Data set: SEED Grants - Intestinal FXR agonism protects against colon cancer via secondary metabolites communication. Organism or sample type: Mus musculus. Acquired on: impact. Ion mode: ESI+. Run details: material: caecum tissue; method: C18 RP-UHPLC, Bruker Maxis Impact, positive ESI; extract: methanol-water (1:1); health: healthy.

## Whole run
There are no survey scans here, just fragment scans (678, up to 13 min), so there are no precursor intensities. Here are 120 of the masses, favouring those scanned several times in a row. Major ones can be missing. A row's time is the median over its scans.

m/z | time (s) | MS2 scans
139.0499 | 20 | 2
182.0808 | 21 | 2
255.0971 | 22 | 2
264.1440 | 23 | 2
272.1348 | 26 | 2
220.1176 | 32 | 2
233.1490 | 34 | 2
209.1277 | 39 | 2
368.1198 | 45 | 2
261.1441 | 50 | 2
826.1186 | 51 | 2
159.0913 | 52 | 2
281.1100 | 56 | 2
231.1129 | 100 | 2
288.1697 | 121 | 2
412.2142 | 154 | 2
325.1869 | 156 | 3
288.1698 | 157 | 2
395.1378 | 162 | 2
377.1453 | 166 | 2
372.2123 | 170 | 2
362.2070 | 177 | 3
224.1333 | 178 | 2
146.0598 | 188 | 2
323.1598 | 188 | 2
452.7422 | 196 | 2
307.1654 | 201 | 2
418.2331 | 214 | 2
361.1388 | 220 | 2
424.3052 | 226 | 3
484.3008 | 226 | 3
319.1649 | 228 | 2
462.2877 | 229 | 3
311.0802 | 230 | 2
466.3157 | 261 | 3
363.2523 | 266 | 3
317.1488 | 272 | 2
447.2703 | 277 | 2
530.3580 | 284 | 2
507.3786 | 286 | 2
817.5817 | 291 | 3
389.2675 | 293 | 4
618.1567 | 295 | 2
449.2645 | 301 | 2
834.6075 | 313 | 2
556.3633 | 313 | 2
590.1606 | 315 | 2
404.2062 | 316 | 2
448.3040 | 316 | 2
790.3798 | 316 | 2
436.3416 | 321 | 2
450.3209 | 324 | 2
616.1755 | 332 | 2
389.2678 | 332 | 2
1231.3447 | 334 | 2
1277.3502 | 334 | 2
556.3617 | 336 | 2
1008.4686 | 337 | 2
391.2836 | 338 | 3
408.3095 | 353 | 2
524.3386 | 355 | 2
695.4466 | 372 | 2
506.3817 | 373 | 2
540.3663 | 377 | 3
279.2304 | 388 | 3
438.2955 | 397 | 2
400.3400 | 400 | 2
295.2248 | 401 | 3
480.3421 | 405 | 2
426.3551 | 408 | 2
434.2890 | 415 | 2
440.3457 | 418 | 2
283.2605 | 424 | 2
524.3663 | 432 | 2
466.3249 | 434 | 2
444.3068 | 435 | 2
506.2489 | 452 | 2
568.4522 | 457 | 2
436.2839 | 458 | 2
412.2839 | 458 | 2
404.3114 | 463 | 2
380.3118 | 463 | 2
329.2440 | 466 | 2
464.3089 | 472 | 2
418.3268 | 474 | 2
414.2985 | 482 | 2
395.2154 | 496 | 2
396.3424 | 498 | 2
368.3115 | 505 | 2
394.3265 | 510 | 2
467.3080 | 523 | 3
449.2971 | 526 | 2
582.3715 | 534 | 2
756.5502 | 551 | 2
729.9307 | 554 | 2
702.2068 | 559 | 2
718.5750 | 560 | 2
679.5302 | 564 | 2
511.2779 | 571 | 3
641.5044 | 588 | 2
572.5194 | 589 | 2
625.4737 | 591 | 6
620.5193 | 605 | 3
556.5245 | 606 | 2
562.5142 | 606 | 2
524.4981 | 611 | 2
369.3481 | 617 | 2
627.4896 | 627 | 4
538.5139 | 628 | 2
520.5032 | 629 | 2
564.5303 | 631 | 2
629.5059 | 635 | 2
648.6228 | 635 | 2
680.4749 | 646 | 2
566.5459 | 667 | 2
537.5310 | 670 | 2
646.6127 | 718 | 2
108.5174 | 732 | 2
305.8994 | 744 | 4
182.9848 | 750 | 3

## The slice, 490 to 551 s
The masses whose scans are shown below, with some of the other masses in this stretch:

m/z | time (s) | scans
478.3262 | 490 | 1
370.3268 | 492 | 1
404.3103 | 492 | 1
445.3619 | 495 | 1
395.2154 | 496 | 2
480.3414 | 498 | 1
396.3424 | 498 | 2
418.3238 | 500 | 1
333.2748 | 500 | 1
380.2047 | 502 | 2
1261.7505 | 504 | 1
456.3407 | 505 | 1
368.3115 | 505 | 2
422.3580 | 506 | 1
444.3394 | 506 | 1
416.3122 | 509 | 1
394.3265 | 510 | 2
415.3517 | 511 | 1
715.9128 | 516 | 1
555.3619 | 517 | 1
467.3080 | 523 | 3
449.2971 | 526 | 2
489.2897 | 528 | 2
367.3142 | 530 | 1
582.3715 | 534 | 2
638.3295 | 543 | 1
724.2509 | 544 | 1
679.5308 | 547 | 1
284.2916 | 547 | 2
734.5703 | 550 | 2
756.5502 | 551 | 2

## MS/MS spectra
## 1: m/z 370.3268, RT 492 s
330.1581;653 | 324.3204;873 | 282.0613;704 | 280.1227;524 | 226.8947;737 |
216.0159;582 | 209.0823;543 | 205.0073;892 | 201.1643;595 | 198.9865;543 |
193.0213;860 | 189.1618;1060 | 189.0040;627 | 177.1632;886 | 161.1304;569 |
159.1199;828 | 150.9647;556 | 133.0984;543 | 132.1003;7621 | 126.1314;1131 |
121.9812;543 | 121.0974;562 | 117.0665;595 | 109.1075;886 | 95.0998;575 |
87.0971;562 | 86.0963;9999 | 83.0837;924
Ion formula probably C22H44NO3+.
Peaks: 83.0837 C6H11+; 86.0963 C5H12N+; 132.1003 C6H14NO2+; 161.1304 C12H17+; 177.1632 C13H21+; 189.1618 C14H21+; 201.1643 C15H21+

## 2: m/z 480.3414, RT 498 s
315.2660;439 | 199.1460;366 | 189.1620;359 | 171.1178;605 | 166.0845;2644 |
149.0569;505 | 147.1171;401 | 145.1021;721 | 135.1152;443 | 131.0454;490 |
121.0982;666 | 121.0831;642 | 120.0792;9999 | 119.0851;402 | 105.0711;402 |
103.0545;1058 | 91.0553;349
C31H46NO3+; most likely C31H45NO3 as [M+H]+. No structure assigned. Class: Carboxylic acids and derivatives.
Peaks: 103.0545 C8H7+; 119.0851 C9H11+; 120.0792 C8H10N+; 135.1152 C10H15+; 145.1021 C11H13+; 147.1171 C11H15+; 166.0845 C9H12NO2+; 315.2660 C22H35O+

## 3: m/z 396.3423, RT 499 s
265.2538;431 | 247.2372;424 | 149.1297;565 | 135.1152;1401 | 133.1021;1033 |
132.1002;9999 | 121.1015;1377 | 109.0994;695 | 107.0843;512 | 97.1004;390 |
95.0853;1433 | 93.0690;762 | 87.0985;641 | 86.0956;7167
Tentatively the lipid FA 18:1 amide of leucine (C24H45NO3, [M+H]+).
Peaks: 86.0956 C5H12N+; 93.0690 C7H9+; 95.0853 C7H11+; 107.0843 C8H11+; 109.0994 C8H13+; 121.1015 C9H13+; 132.1002 C6H14NO2+; 135.1152 C10H15+; 265.2538 C18H33O+

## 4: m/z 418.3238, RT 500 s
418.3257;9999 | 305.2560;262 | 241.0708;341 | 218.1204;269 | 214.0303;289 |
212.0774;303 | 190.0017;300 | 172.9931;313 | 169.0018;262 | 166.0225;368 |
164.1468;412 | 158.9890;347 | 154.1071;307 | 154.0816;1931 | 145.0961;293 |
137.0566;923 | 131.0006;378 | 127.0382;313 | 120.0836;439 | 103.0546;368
Elutes with scan 3, and together they fit one molecule, C24H45NO3, as [M+H]+ there and [M+Na]+ here. So this ion is probably C24H45NNaO3+.

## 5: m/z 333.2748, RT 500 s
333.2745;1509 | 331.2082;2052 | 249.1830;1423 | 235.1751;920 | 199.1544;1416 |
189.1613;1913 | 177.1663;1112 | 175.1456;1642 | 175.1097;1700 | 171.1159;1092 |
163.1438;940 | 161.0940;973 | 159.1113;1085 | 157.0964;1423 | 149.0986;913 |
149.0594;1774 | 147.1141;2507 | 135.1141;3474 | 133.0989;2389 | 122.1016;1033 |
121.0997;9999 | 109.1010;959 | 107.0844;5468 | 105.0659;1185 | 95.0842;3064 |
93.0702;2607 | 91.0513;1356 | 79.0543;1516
Ion formula probably C22H37O2+.
Peaks: 79.0543 C6H7+; 93.0702 C7H9+; 95.0842 C7H11+; 107.0844 C8H11+; 109.1010 C8H13+; 121.0997 C9H13+; 133.0989 C10H13+; 149.0594 C9H9O2+; 161.0940 C11H13O+; 171.1159 C13H15+; 175.1097 C12H15O+; 175.1456 C13H19+; 189.1613 C14H21+; 249.1830 C16H25O2+ (C6H12 lost); 333.2745 C22H37O2+ (precursor)
Candidates for C22H36O2 [M+H]+, with the chance of each: 0.07 Ganaxolone, CC(=O)C1CCC2C3CCC4CC(C)(O)CCC4(C)C3CCC12C; 0.93 none of these

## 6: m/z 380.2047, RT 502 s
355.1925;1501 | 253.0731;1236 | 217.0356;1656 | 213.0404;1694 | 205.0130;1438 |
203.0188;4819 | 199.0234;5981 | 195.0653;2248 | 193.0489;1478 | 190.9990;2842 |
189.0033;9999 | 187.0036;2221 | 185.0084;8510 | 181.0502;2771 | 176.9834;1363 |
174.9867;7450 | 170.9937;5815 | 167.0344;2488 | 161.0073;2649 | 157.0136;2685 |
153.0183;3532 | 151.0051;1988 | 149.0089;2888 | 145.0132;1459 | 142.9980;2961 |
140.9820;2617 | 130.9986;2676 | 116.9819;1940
Reads as metal adduct ion.

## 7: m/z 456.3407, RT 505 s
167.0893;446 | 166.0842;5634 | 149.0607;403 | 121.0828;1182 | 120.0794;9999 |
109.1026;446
Ion formula probably C29H46NO3+.
Peaks: 120.0794 C8H10N+; 166.0842 C9H12NO2+

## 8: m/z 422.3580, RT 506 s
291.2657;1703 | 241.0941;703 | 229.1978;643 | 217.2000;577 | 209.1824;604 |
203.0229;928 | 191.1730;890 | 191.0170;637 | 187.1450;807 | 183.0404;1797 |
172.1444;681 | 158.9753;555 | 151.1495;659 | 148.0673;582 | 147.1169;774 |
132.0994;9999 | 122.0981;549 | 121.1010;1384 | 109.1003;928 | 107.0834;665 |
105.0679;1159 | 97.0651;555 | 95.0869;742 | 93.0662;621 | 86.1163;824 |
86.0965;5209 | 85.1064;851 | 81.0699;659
Ion formula probably C26H48NO3+. Some main peaks are unassigned, so the spectrum may be mixed.

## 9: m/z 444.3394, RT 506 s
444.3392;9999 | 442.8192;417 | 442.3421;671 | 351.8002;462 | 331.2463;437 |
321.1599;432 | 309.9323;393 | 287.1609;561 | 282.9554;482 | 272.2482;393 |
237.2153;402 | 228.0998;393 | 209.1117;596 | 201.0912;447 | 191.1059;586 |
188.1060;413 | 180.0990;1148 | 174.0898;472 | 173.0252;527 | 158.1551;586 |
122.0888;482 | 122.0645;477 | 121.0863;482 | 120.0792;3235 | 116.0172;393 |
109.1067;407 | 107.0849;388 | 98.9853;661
Ion formula probably C26H47NNaO3+. Another ion of the same compound would help confirm this.
Peaks: 107.0849 C8H11+; 121.0863 C5H13O3+; 180.0990 C8H15NNaO2+; 188.1060 C12H14NO+; 191.1059 C12H15O2+; 209.1117 C10H18NaO3+; 237.2153 C14H30NaO+; 287.1609 C16H24NaO3+; 444.3392 C26H47NNaO3+ (precursor)

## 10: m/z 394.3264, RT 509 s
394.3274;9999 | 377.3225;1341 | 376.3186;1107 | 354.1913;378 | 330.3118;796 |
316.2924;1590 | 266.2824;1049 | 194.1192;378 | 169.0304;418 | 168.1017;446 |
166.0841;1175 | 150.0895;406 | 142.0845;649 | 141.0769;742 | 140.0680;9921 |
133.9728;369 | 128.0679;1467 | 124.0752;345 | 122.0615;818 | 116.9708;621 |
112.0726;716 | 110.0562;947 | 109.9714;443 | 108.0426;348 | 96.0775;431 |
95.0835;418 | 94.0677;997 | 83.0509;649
Ion formula C24H44NO3+; adduct and structure open. A better scan would help confirm this.

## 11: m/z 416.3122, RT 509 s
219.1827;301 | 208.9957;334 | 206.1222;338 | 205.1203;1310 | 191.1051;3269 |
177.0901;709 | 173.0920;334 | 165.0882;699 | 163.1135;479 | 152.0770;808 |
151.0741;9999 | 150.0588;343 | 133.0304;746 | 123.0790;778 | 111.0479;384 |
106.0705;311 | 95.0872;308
Ion formula probably C24H43NNaO3+. Another ion of the same compound would help confirm this.
Peaks: 151.0741 C9H11O2+; 165.0882 C8H14NaO2+; 177.0901 C11H13O2+

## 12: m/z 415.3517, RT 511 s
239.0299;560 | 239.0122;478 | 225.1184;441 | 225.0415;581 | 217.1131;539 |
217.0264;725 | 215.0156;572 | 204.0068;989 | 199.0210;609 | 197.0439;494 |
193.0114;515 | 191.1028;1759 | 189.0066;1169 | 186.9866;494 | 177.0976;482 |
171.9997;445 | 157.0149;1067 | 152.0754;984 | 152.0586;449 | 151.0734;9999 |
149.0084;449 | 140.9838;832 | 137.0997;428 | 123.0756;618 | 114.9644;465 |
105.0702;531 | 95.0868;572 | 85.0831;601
Ion formula probably C28H47O2+. A better scan would help confirm this.
Peaks: 105.0702 C8H9+; 151.0734 C9H11O2+
Candidates for C28H46O2 [M+H]+, with the chance of each: 0.10 CC(C)=CCCC(C)CCCC(C)CCCC1(C)CCc2cc(O)c(C)c(C)c2O1; 0.04 CC(C)=CCCC(C)CCCC(C)CCCC1(C)CCc2c(C)c(O)cc(C)c2O1; 0.04 CC(=CCCC(C)CCCC1(C)CCc2cc(O)c(C)c(C)c2O1)CCCC(C)C; 0.04 CC(=CCCC(C)CCCC1(C)CCc2c(C)c(O)cc(C)c2O1)CCCC(C)C; 0.04 CC(=CCCC1(C)CCc2cc(O)c(C)c(C)c2O1)CCCC(C)CCCC(C)C; 0.74 none of these

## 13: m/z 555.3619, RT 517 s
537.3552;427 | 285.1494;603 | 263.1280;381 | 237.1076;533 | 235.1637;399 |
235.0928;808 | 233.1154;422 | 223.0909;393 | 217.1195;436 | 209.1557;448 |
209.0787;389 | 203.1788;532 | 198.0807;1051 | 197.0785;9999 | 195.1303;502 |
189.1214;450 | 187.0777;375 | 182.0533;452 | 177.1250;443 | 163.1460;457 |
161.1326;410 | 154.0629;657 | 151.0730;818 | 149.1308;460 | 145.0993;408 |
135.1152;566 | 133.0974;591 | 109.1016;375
Ion formula probably C34H51O6+. A better scan would help confirm this.
Peaks: 135.1152 C10H15+; 145.0993 C11H13+; 149.1308 C11H17+; 151.0730 C9H11O2+; 161.1326 C12H17+; 163.1460 C12H19+; 177.1250 C12H17O+; 197.0785 C10H13O4+; 203.1788 C15H23+; 217.1195 C14H17O2+; 233.1154 C14H17O3+; 235.0928 C13H15O4+; 285.1494 C18H21O3+; 537.3552 C34H49O5+ (H2O lost)

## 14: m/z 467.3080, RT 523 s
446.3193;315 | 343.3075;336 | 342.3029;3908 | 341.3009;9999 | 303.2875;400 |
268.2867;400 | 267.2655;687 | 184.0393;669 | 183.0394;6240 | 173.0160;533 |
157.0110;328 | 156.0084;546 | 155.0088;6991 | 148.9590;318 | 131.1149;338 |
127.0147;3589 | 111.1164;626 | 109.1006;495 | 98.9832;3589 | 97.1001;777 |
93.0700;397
C23H48O7P+; most likely C23H47O7P as [M+H]+. No structure assigned.
Peaks: 97.1001 C7H13+; 98.9832 H4O4P+; 109.1006 C8H13+; 111.1164 C8H15+; 127.0147 C2H8O4P+; 155.0088 C3H8O5P+; 183.0394 C5H12O5P+; 267.2655 C18H35O+; 303.2875 C18H39O3+; 341.3009 C21H41O3+
Candidates for C23H47O7P [M+H]+, with the chance of each: 0.18 CCCCCCCCCCCCCCCCCC(=O)OCC(O)COP(=O)(O)OCC (in silico); 0.82 none of these

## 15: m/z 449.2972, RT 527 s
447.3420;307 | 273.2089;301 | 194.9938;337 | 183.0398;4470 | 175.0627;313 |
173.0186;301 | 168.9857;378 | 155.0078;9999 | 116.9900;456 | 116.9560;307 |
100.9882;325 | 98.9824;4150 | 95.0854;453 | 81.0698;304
Appears at about the same time as scan 14, and together they fit one molecule, C23H47O7P, as [M+H]+ there and [M+H-H2O]+ here. That would make the ion C23H46O6P+.
Peaks: 95.0854 C7H11+; 98.9824 H4O4P+; 155.0078 C3H8O5P+; 183.0398 C5H12O5P+

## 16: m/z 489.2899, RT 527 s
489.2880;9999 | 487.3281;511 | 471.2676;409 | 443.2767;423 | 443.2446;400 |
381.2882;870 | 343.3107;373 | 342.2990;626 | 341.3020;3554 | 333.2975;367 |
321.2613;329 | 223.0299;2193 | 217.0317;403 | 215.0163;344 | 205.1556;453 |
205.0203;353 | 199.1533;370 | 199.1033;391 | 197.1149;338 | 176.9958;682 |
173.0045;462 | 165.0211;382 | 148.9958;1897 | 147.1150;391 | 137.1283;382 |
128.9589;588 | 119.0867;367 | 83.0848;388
Comes out with scan 14, and the two masses fit one molecule, C23H47O7P, as [M+H]+ there and [M+Na]+ here. That would make the ion C23H47NaO7P+.
Peaks: 83.0848 C6H11+; 148.9958 C2H7NaO4P+; 333.2975 C19H41O4+; 341.3020 C21H41O3+; 489.2880 C23H47NaO7P+ (precursor)

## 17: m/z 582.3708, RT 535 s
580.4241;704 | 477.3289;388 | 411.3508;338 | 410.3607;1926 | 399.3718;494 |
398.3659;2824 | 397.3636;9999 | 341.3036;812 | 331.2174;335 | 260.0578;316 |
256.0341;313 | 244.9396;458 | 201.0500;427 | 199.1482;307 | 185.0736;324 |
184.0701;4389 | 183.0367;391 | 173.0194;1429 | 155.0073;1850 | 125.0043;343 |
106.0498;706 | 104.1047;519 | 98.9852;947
Tentatively the lipid LPS 22:0 (C28H56NO9P, [M+H]+).
Peaks: 98.9852 H4O4P+; 106.0498 C3H8NO3+; 173.0194 C3H10O6P+; 201.0500 C5H14O6P+; 341.3036 C21H41O3+; 397.3636 C25H49O3+; 410.3607 C25H48NO3+

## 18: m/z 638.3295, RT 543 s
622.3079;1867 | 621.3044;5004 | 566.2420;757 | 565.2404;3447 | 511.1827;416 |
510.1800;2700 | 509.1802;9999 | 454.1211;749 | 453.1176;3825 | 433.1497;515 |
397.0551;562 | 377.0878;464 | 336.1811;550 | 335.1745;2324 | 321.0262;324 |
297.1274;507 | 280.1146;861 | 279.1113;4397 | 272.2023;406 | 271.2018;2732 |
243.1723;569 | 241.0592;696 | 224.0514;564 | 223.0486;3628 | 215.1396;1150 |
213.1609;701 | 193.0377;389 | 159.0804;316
Ion formula C33H54NO7P2+; adduct and structure open.
Peaks: 213.1609 C16H21+; 215.1396 C15H19O+; 241.0592 C11H14O4P+; 243.1723 C17H23O+; 271.2018 C19H27O+; 297.1274 C22H17O+; 377.0878 C15H23O7P2+; 397.0551 C17H19O7P2+; 433.1497 C19H31O7P2+; 453.1176 C21H27O7P2+; 509.1802 C25H35O7P2+; 510.1800 C24H34NO7P2+; 565.2404 C29H43O7P2+ (C4H11N lost); 621.3044 C33H51O7P2+ (NH3 lost)

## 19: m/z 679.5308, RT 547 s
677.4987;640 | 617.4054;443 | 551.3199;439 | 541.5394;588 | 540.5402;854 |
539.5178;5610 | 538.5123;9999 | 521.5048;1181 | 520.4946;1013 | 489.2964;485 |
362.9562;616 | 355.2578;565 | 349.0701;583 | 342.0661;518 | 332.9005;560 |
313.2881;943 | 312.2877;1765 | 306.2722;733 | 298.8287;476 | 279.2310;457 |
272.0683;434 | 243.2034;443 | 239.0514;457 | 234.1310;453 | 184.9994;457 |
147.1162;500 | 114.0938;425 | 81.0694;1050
Tentatively the lipid PE-Cer 34:0;O3 (C36H75N2O7P, [M+H]+). A better scan would help confirm this.
Peaks: 81.0694 C6H9+; 147.1162 C11H15+; 184.9994 C7H6O4P+; 243.2034 C13H27N2O2+; 279.2310 C18H31O2+; 312.2877 C19H38NO2+; 313.2881 C23H37+; 521.5048 C33H65N2O2+

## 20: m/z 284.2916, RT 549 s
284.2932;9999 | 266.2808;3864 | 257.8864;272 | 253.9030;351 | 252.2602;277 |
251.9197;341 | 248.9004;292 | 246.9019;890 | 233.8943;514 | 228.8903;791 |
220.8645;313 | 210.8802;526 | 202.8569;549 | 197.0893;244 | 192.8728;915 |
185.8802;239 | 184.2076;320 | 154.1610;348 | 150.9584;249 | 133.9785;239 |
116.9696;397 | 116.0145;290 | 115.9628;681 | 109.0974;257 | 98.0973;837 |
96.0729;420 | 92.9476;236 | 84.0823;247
Ion formula probably C18H38NO+.

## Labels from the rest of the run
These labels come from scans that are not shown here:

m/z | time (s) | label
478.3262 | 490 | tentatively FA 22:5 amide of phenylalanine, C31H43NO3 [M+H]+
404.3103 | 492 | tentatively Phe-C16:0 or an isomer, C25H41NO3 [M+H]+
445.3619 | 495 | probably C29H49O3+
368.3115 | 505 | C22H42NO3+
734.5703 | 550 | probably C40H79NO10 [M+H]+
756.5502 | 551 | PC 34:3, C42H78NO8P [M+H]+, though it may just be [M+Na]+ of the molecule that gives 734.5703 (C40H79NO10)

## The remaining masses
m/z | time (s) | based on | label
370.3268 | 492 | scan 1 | tentatively C22H44NO3+
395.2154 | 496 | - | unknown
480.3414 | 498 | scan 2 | probably C31H45NO3 [M+H]+
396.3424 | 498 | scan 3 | tentatively FA 18:1 amide of leucine, C24H45NO3 [M+H]+
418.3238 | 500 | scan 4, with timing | probably [M+Na]+ of the molecule that gives 396.3424 (tentatively FA 18:1 amide of leucine)
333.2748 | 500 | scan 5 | tentatively C22H37O2+
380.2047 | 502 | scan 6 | probably a metal adduct ion
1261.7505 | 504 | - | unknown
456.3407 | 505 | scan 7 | tentatively C29H46NO3+
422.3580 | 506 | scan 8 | tentatively C26H48NO3+ (the spectrum may be mixed)
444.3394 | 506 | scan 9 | tentatively C26H47NNaO3+
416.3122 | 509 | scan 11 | tentatively C24H43NNaO3+
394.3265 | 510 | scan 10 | probably C24H44NO3+
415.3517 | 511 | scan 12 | tentatively C28H47O2+
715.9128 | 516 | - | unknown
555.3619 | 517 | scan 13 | tentatively C34H51O6+
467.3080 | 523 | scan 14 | probably C23H47O7P [M+H]+
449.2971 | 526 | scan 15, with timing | probably [M+H-H2O]+ of the molecule that gives 467.3080 (C23H47O7P)
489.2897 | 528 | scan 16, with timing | probably [M+Na]+ of the molecule that gives 467.3080 (C23H47O7P)
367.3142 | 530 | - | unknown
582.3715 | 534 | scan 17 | tentatively LPS 22:0, C28H56NO9P [M+H]+
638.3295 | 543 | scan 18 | C33H54NO7P2+
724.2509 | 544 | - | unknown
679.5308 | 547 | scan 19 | tentatively PE-Cer 34:0;O3, C36H75N2O7P [M+H]+
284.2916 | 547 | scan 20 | tentatively C18H38NO+

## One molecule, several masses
- At 498 s, 2 masses probably come from one molecule, tentatively FA 18:1 amide of leucine (C24H45NO3): 396.3424 [M+H]+ and 418.3238 [M+Na]+.
- At 523 s, 3 masses probably come from one molecule, C23H47O7P: 467.3080 [M+H]+, 489.2897 [M+Na]+ and 449.2971 [M+H-H2O]+.